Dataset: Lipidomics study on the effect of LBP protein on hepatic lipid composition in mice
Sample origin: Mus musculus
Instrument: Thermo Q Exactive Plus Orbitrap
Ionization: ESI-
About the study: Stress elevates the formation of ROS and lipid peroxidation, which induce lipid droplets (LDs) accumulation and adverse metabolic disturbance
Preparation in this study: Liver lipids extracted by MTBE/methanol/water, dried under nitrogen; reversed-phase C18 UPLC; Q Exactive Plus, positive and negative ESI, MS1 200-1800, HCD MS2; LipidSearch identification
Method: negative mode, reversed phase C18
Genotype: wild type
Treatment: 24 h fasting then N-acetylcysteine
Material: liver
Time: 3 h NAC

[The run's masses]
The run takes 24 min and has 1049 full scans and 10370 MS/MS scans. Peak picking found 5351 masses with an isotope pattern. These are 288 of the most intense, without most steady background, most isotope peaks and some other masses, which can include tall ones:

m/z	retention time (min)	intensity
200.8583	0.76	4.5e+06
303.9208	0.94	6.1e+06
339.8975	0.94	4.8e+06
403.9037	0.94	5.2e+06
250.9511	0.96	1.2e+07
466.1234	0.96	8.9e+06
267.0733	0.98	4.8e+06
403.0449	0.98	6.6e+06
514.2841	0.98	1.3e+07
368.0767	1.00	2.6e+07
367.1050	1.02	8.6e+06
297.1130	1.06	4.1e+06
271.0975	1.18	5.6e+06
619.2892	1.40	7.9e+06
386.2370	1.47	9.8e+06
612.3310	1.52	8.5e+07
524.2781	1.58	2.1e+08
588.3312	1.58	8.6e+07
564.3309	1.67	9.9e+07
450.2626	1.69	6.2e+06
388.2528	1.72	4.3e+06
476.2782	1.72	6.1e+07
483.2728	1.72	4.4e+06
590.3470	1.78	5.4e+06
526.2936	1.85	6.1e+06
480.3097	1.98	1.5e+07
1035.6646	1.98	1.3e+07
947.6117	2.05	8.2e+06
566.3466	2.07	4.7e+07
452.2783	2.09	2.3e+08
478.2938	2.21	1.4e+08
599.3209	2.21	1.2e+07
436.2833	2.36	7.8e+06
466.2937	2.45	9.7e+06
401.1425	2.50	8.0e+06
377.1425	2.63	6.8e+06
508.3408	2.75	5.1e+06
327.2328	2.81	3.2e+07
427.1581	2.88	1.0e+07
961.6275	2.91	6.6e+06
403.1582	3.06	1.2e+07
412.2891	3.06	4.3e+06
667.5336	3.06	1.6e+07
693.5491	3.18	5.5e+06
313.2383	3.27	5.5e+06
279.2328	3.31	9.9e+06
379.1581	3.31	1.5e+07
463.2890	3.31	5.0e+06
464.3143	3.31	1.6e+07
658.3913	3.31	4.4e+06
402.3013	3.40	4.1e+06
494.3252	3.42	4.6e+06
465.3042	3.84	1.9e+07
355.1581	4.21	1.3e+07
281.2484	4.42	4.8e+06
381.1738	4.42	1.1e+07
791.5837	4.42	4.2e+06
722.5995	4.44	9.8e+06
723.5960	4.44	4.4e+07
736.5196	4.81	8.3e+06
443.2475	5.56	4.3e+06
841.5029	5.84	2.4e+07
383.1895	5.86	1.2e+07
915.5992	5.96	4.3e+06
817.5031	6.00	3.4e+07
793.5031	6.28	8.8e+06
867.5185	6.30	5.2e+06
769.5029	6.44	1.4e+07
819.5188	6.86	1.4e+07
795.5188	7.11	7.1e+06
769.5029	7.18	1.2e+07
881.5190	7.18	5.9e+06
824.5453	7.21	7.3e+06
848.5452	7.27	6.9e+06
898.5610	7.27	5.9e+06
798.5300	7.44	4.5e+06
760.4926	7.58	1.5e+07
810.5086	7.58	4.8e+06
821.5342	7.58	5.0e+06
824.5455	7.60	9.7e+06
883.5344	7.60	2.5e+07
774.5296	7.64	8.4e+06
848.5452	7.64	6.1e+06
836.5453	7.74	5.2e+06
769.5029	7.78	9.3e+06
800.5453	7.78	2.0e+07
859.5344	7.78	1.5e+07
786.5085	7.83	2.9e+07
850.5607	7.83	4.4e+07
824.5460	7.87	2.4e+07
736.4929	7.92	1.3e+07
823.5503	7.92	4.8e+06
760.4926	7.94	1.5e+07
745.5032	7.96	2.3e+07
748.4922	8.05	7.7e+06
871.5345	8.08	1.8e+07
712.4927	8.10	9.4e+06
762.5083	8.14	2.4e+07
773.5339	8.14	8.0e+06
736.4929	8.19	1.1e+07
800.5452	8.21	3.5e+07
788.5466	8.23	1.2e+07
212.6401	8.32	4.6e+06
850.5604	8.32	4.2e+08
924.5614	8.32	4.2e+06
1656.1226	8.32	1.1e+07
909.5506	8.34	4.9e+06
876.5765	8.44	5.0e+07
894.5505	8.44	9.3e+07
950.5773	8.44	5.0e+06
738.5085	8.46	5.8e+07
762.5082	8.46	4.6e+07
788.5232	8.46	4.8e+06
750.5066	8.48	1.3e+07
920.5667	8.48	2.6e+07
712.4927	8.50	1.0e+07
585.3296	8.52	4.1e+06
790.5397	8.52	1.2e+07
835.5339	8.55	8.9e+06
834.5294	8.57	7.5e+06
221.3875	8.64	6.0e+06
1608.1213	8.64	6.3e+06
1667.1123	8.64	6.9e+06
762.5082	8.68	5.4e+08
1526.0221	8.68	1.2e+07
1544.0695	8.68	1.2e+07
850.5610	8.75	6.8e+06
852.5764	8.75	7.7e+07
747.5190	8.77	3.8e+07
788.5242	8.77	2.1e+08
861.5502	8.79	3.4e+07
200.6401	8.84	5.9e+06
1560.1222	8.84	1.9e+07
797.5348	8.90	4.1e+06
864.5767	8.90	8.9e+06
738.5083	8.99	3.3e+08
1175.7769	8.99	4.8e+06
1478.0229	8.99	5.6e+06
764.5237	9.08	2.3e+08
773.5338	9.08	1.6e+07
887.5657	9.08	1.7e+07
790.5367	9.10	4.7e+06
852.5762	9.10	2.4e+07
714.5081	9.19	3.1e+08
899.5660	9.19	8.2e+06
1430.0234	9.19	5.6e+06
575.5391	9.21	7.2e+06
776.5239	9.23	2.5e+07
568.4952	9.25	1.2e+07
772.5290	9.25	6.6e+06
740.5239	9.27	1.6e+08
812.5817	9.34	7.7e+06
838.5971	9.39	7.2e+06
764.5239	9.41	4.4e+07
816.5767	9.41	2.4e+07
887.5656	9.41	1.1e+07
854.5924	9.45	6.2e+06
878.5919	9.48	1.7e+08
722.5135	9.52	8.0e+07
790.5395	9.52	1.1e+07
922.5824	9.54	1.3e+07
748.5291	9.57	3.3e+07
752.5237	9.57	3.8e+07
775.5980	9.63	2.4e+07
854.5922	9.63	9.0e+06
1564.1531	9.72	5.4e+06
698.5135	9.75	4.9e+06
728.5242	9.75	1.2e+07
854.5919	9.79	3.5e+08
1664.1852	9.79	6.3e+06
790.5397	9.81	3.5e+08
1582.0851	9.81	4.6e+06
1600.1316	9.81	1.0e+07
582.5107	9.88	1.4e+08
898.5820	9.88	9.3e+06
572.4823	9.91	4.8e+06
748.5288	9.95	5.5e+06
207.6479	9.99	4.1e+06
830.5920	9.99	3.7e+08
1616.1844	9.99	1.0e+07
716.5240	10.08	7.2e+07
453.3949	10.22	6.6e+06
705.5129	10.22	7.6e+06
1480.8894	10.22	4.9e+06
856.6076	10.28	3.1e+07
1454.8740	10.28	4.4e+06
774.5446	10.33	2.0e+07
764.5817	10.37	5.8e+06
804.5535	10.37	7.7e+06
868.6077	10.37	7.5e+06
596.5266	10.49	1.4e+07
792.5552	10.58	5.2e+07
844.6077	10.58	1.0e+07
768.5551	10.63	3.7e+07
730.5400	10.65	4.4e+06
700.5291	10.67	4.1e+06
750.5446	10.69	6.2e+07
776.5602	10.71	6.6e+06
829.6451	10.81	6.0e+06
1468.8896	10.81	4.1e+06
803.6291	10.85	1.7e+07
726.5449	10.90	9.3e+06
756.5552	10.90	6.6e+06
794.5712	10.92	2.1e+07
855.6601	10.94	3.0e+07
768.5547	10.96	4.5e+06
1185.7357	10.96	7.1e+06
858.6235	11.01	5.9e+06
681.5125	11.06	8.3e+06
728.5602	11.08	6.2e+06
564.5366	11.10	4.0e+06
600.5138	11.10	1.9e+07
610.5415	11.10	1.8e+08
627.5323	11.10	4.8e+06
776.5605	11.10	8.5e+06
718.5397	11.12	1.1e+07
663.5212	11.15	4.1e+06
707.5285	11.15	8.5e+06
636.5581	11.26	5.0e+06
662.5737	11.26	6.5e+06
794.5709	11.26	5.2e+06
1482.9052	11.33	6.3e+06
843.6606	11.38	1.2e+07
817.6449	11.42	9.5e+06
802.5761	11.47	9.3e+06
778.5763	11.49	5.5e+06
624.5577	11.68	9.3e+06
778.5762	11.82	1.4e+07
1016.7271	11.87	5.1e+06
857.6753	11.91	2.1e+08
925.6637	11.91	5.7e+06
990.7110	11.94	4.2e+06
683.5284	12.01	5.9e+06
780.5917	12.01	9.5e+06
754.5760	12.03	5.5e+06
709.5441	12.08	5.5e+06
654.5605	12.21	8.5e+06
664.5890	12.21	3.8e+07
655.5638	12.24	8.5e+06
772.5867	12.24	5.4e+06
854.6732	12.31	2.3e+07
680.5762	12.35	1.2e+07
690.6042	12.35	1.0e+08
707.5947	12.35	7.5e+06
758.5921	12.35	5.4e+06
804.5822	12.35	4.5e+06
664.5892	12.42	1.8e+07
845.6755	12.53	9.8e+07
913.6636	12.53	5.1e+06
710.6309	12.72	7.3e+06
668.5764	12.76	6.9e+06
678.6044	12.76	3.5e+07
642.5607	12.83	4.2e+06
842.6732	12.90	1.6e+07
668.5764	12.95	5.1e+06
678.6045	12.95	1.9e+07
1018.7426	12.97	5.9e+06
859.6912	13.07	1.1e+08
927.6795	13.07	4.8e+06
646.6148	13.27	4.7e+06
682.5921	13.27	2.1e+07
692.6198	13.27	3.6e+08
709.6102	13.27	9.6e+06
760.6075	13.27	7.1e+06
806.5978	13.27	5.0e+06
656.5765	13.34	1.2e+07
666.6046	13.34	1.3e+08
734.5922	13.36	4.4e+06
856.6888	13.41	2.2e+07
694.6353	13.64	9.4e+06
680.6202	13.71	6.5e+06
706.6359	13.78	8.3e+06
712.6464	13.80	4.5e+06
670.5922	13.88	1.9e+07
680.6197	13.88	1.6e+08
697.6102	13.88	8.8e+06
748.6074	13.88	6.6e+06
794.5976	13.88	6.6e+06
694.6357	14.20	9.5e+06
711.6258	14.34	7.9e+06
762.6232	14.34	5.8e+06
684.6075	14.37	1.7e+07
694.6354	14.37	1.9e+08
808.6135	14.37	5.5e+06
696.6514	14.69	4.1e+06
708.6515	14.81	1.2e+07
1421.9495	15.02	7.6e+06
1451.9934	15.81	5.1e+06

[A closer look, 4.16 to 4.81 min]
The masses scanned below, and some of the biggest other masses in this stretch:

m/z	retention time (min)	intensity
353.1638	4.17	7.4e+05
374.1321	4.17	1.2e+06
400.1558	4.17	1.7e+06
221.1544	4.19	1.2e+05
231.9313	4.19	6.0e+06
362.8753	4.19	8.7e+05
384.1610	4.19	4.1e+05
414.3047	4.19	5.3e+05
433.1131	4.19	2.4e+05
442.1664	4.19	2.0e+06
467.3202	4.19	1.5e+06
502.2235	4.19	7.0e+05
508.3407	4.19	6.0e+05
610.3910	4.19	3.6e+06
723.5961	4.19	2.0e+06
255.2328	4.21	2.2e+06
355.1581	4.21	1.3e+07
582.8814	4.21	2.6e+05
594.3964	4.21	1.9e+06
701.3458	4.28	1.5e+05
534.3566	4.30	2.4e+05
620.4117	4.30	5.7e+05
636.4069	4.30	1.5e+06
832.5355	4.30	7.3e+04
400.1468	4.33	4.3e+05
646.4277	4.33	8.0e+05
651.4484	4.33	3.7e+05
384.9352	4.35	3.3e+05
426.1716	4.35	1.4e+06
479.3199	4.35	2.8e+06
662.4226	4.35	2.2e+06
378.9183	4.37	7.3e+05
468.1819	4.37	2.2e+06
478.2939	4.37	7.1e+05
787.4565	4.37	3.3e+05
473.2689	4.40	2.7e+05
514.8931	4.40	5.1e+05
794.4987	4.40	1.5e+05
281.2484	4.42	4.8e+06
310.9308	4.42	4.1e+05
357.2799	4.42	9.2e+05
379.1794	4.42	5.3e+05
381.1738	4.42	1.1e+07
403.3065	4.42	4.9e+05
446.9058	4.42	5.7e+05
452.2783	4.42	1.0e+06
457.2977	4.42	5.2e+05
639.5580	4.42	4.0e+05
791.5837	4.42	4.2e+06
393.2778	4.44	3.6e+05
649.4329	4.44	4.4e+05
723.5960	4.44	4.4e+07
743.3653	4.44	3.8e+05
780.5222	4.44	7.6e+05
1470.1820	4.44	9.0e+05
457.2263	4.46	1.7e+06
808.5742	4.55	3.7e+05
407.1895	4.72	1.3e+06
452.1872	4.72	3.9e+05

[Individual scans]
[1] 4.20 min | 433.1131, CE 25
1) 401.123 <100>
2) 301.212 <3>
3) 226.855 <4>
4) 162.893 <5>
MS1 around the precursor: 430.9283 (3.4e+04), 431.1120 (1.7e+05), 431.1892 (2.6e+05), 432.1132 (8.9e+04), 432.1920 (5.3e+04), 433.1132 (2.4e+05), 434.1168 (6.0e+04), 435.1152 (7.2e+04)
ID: Candidate ion formulas, none certain: C15H22N4O9P- 0.10; C21H21O10- 0.08. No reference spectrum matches.

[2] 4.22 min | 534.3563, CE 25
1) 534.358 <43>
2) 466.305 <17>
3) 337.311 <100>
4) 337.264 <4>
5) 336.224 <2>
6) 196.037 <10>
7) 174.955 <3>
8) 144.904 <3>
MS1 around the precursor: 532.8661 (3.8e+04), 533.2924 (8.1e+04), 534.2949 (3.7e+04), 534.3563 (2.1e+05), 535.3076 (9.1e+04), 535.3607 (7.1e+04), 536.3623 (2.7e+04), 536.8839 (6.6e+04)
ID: Fragments are those of a lysophosphatidylethanolamine. Mass fits LPE 22:1, C27H54NO7P, as [M-H]-. The chain is known only by its carbons and double bonds.
Fragment ions: 534.358: C27H53NO7P- (precursor); 337.311: C22H41O2-; 196.037: C5H11NO5P-

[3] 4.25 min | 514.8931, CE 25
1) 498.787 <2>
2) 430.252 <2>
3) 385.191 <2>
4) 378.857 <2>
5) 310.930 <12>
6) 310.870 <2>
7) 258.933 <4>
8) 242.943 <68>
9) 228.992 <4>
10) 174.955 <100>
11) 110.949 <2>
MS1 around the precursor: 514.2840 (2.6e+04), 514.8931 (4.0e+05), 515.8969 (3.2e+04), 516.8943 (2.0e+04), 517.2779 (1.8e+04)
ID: Reads as inorganic or metal-containing ion.

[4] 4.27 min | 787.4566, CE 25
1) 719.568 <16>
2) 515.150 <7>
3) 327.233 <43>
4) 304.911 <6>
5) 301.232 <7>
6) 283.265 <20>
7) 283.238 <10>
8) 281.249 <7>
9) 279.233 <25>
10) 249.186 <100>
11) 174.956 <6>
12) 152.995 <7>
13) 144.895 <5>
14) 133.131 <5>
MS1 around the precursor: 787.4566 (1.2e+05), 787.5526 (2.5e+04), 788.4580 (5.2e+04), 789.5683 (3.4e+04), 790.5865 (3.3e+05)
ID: Fragments are those of a phosphatidylglycerol (or its isomer BMP). Mass fits PG 16:3_22:6, C44H69O10P, as [M-H]-. Double-bond positions are not determined.
Fragment ions: 327.233: C22H31O2-; 283.265: C18H35O2-; 281.249: C18H33O2-; 279.233: C18H31O2-; 249.186: C16H25O2-; 152.995: C3H6O5P-

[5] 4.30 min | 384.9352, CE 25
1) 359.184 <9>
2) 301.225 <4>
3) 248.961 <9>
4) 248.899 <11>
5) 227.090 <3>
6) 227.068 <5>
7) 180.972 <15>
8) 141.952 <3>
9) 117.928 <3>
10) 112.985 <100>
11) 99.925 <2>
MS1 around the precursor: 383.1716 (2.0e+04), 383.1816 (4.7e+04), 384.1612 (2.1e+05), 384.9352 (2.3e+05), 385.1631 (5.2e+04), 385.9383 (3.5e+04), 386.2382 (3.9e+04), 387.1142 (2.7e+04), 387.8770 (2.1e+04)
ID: Probably not a sample metabolite as such: salt cluster ion, C6O6F9Na2-.

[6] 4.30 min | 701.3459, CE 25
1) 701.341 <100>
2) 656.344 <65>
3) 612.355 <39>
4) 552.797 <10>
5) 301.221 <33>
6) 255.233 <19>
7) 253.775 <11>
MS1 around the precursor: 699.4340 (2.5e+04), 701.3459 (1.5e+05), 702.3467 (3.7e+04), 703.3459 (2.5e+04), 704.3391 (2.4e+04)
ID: Formula: undetermined. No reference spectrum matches.

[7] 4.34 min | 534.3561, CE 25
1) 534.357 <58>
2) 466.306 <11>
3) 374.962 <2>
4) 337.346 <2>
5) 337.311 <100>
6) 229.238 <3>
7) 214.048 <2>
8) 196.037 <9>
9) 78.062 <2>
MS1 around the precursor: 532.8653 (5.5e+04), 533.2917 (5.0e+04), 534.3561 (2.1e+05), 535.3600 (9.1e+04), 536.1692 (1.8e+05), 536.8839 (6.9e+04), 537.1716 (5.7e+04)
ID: LPE 22:1, C27H54NO7P, [M-H]-; lysophosphatidylethanolamine by its class-specific fragments. The chain is known only by its carbons and double bonds.
Fragment ions: 534.357: C27H53NO7P- (precursor); 337.311: C22H41O2-; 196.037: C5H11NO5P-

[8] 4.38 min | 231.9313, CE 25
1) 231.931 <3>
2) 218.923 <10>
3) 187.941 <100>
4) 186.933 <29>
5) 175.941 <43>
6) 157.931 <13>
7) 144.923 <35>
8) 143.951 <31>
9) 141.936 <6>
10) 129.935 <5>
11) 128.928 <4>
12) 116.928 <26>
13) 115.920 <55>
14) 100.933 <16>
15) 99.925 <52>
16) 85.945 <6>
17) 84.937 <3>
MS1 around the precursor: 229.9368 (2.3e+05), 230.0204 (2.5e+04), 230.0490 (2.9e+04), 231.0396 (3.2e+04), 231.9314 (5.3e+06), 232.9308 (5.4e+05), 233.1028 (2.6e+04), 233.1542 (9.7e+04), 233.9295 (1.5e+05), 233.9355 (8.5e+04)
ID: Reads as inorganic or metal-containing ion.

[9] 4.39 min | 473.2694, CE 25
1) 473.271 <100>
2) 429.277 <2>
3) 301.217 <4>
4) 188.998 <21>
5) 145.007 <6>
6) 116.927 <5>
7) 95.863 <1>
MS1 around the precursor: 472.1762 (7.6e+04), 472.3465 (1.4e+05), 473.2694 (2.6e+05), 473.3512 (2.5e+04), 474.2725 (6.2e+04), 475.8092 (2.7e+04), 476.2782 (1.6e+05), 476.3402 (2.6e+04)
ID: Candidate ion formulas, none certain: C23H41N2O6S- 0.45. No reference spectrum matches.

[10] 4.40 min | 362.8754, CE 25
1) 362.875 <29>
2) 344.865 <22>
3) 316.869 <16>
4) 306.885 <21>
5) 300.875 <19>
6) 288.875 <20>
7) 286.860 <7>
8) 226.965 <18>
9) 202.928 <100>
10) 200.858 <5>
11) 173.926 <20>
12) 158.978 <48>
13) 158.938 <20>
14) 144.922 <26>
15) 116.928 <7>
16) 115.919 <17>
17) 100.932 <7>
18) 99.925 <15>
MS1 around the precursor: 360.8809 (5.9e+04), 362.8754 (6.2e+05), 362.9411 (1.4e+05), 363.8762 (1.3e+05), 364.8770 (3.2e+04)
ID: Reads as inorganic or metal-containing ion.

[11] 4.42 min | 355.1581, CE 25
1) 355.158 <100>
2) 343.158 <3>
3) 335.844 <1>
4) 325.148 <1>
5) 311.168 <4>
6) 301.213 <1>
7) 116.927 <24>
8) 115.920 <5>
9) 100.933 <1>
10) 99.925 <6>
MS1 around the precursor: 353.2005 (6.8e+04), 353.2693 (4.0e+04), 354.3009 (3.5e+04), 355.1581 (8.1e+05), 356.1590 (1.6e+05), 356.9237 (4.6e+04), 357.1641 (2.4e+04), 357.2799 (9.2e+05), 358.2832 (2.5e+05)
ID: Probably not a sample metabolite as such: iron adduct ion, FeC17H31O4-.

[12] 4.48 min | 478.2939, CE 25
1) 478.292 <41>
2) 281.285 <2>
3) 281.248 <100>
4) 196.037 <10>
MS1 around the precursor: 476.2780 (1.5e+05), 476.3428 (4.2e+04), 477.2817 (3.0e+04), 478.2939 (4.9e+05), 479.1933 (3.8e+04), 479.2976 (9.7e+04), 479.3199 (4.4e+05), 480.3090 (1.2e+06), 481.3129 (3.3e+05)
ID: LPE 18:1, C23H46NO7P, [M-H]-; lysophosphatidylethanolamine by its class-specific fragments.
Fragment ions: 478.292: C23H45NO7P- (precursor); 281.248: C18H33O2-; 196.037: C5H11NO5P-

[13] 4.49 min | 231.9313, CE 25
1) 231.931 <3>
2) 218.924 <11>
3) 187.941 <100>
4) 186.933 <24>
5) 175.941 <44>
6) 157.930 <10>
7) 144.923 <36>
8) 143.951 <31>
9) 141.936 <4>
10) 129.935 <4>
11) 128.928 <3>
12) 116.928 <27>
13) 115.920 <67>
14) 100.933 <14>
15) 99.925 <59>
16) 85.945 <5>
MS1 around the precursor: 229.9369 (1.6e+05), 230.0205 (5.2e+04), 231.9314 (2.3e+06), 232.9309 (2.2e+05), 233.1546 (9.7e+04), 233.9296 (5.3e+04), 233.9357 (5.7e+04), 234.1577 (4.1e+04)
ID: Reads as inorganic or metal-containing ion.

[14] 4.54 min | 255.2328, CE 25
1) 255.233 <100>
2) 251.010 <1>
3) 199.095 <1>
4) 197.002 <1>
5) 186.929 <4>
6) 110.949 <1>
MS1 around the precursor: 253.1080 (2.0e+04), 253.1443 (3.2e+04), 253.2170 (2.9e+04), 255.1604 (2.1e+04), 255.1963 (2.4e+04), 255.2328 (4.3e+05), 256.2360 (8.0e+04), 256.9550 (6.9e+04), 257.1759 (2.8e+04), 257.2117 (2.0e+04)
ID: Best ion formula, uncertain: C16H31O2-.

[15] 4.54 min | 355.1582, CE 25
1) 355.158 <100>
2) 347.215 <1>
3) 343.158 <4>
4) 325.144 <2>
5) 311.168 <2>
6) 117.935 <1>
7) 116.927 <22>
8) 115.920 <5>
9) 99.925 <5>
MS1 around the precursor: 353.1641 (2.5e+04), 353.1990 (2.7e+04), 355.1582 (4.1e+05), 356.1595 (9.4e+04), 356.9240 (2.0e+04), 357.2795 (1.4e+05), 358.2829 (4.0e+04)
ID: Probably not a sample metabolite as such: iron adduct ion, FeC17H31O4-.

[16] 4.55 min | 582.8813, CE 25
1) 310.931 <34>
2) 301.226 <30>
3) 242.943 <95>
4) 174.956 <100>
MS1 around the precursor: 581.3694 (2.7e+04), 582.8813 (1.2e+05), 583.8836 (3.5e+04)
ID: Reads as inorganic or metal-containing ion.

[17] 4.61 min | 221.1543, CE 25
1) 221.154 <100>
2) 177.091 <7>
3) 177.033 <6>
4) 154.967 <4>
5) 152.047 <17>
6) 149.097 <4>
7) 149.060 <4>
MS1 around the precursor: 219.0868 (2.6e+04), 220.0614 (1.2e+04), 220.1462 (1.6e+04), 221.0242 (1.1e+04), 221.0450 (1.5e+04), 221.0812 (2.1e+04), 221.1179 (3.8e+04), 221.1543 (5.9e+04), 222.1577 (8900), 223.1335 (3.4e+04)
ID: Ion formula C14H21O2-; adduct and structure open. Possibly formed in the source. The spectrum may be mixed.

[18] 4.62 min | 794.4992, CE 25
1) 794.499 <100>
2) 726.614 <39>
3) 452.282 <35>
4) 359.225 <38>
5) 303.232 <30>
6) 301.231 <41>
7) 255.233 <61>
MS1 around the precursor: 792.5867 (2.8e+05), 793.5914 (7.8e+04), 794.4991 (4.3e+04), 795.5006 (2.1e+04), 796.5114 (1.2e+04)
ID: Probably PE 38:6;O2, C43H74NO10P, as [M-H]-.
Fragment ions: 794.499: C43H73NO10P- (precursor); 359.225: C25H29NO-•; 303.232: C20H31O2-; 255.233: C16H31O2-

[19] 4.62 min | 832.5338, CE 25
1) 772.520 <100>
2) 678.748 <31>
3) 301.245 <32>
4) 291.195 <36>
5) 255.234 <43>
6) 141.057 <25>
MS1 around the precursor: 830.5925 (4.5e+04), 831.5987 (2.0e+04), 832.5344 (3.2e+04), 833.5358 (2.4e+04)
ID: Best ion formula, uncertain: C43H79NO12P-. This scan alone may not settle the call.

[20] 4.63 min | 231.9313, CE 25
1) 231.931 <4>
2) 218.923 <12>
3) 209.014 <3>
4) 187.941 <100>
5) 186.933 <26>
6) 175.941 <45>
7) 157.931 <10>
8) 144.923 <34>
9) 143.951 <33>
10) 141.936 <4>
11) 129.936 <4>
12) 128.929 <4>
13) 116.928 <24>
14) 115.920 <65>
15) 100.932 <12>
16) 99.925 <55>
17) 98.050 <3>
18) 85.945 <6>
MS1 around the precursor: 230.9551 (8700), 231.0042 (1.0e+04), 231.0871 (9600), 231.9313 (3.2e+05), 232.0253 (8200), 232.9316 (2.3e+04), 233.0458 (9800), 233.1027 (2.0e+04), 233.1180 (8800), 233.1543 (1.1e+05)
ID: Reads as inorganic or metal-containing ion.

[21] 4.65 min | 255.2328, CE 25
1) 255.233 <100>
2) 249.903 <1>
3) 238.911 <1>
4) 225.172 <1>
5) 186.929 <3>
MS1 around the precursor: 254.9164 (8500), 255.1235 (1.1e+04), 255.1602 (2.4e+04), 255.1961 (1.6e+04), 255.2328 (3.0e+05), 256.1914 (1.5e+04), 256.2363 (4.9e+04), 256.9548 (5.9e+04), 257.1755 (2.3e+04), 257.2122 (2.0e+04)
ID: Reads as inorganic or metal-containing ion. This scan alone may not settle the call.

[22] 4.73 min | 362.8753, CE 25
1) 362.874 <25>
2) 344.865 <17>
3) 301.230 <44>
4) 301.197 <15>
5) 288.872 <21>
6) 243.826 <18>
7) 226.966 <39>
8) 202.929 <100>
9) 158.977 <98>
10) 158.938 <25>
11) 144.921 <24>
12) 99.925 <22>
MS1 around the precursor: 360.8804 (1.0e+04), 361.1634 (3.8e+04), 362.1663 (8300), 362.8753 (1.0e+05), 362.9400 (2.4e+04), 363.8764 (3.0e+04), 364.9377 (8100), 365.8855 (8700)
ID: Reads as inorganic or metal-containing ion.

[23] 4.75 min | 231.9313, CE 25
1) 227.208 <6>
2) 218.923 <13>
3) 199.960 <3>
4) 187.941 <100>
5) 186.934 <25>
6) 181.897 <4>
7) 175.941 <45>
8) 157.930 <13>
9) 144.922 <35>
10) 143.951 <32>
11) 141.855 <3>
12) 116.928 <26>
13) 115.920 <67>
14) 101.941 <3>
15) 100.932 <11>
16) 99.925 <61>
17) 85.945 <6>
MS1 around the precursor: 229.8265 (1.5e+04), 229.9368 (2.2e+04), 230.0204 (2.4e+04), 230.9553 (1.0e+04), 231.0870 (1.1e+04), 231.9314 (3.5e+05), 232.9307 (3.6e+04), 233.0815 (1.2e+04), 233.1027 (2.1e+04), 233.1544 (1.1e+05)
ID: Reads as inorganic or metal-containing ion.

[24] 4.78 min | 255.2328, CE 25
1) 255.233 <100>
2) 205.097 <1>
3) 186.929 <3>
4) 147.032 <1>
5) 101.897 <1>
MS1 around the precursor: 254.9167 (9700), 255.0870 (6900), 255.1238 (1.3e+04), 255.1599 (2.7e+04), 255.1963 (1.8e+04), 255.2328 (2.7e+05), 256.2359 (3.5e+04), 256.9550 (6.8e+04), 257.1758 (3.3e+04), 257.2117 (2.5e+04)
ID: Reads as inorganic or metal-containing ion. This scan alone may not settle the call.

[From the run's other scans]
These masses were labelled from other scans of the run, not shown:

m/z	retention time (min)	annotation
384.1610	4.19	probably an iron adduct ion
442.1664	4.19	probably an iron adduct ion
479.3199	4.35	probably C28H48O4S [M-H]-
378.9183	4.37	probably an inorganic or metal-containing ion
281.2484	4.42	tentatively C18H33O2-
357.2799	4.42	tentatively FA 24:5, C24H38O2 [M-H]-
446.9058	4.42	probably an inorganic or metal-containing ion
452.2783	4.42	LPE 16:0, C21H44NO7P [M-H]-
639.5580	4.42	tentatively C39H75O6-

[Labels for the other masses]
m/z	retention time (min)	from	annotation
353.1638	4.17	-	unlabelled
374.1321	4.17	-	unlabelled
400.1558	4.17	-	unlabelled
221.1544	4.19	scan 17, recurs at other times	probably C14H21O2- (the spectrum may be mixed) (perhaps background, or a peak's tail)
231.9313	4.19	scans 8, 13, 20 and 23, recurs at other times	probably an inorganic or metal-containing ion (perhaps background, or a peak's tail)
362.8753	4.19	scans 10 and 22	probably an inorganic or metal-containing ion
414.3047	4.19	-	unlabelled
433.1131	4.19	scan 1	unlabelled
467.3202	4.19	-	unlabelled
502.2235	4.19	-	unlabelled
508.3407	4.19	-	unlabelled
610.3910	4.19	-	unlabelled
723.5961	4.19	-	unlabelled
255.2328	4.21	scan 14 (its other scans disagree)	tentatively C16H31O2-
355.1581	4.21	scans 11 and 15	probably an iron adduct ion
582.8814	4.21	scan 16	probably an inorganic or metal-containing ion
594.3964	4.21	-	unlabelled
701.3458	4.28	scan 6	unlabelled
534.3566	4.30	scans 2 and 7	LPE 22:1, C27H54NO7P [M-H]-
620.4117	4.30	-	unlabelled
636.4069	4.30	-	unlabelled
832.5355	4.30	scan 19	tentatively C43H79NO12P-
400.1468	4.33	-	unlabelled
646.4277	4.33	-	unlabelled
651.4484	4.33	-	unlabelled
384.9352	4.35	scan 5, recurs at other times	probably a salt cluster ion (perhaps background, or a peak's tail)
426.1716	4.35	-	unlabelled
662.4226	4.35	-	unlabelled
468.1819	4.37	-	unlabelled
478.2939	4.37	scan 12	LPE 18:1, C23H46NO7P [M-H]-
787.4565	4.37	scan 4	PG 16:3_22:6 or its isomer BMP, C44H69O10P [M-H]-
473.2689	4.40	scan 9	unlabelled
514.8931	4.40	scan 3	probably an inorganic or metal-containing ion
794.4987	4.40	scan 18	likely PE 38:6;O2, C43H74NO10P [M-H]-
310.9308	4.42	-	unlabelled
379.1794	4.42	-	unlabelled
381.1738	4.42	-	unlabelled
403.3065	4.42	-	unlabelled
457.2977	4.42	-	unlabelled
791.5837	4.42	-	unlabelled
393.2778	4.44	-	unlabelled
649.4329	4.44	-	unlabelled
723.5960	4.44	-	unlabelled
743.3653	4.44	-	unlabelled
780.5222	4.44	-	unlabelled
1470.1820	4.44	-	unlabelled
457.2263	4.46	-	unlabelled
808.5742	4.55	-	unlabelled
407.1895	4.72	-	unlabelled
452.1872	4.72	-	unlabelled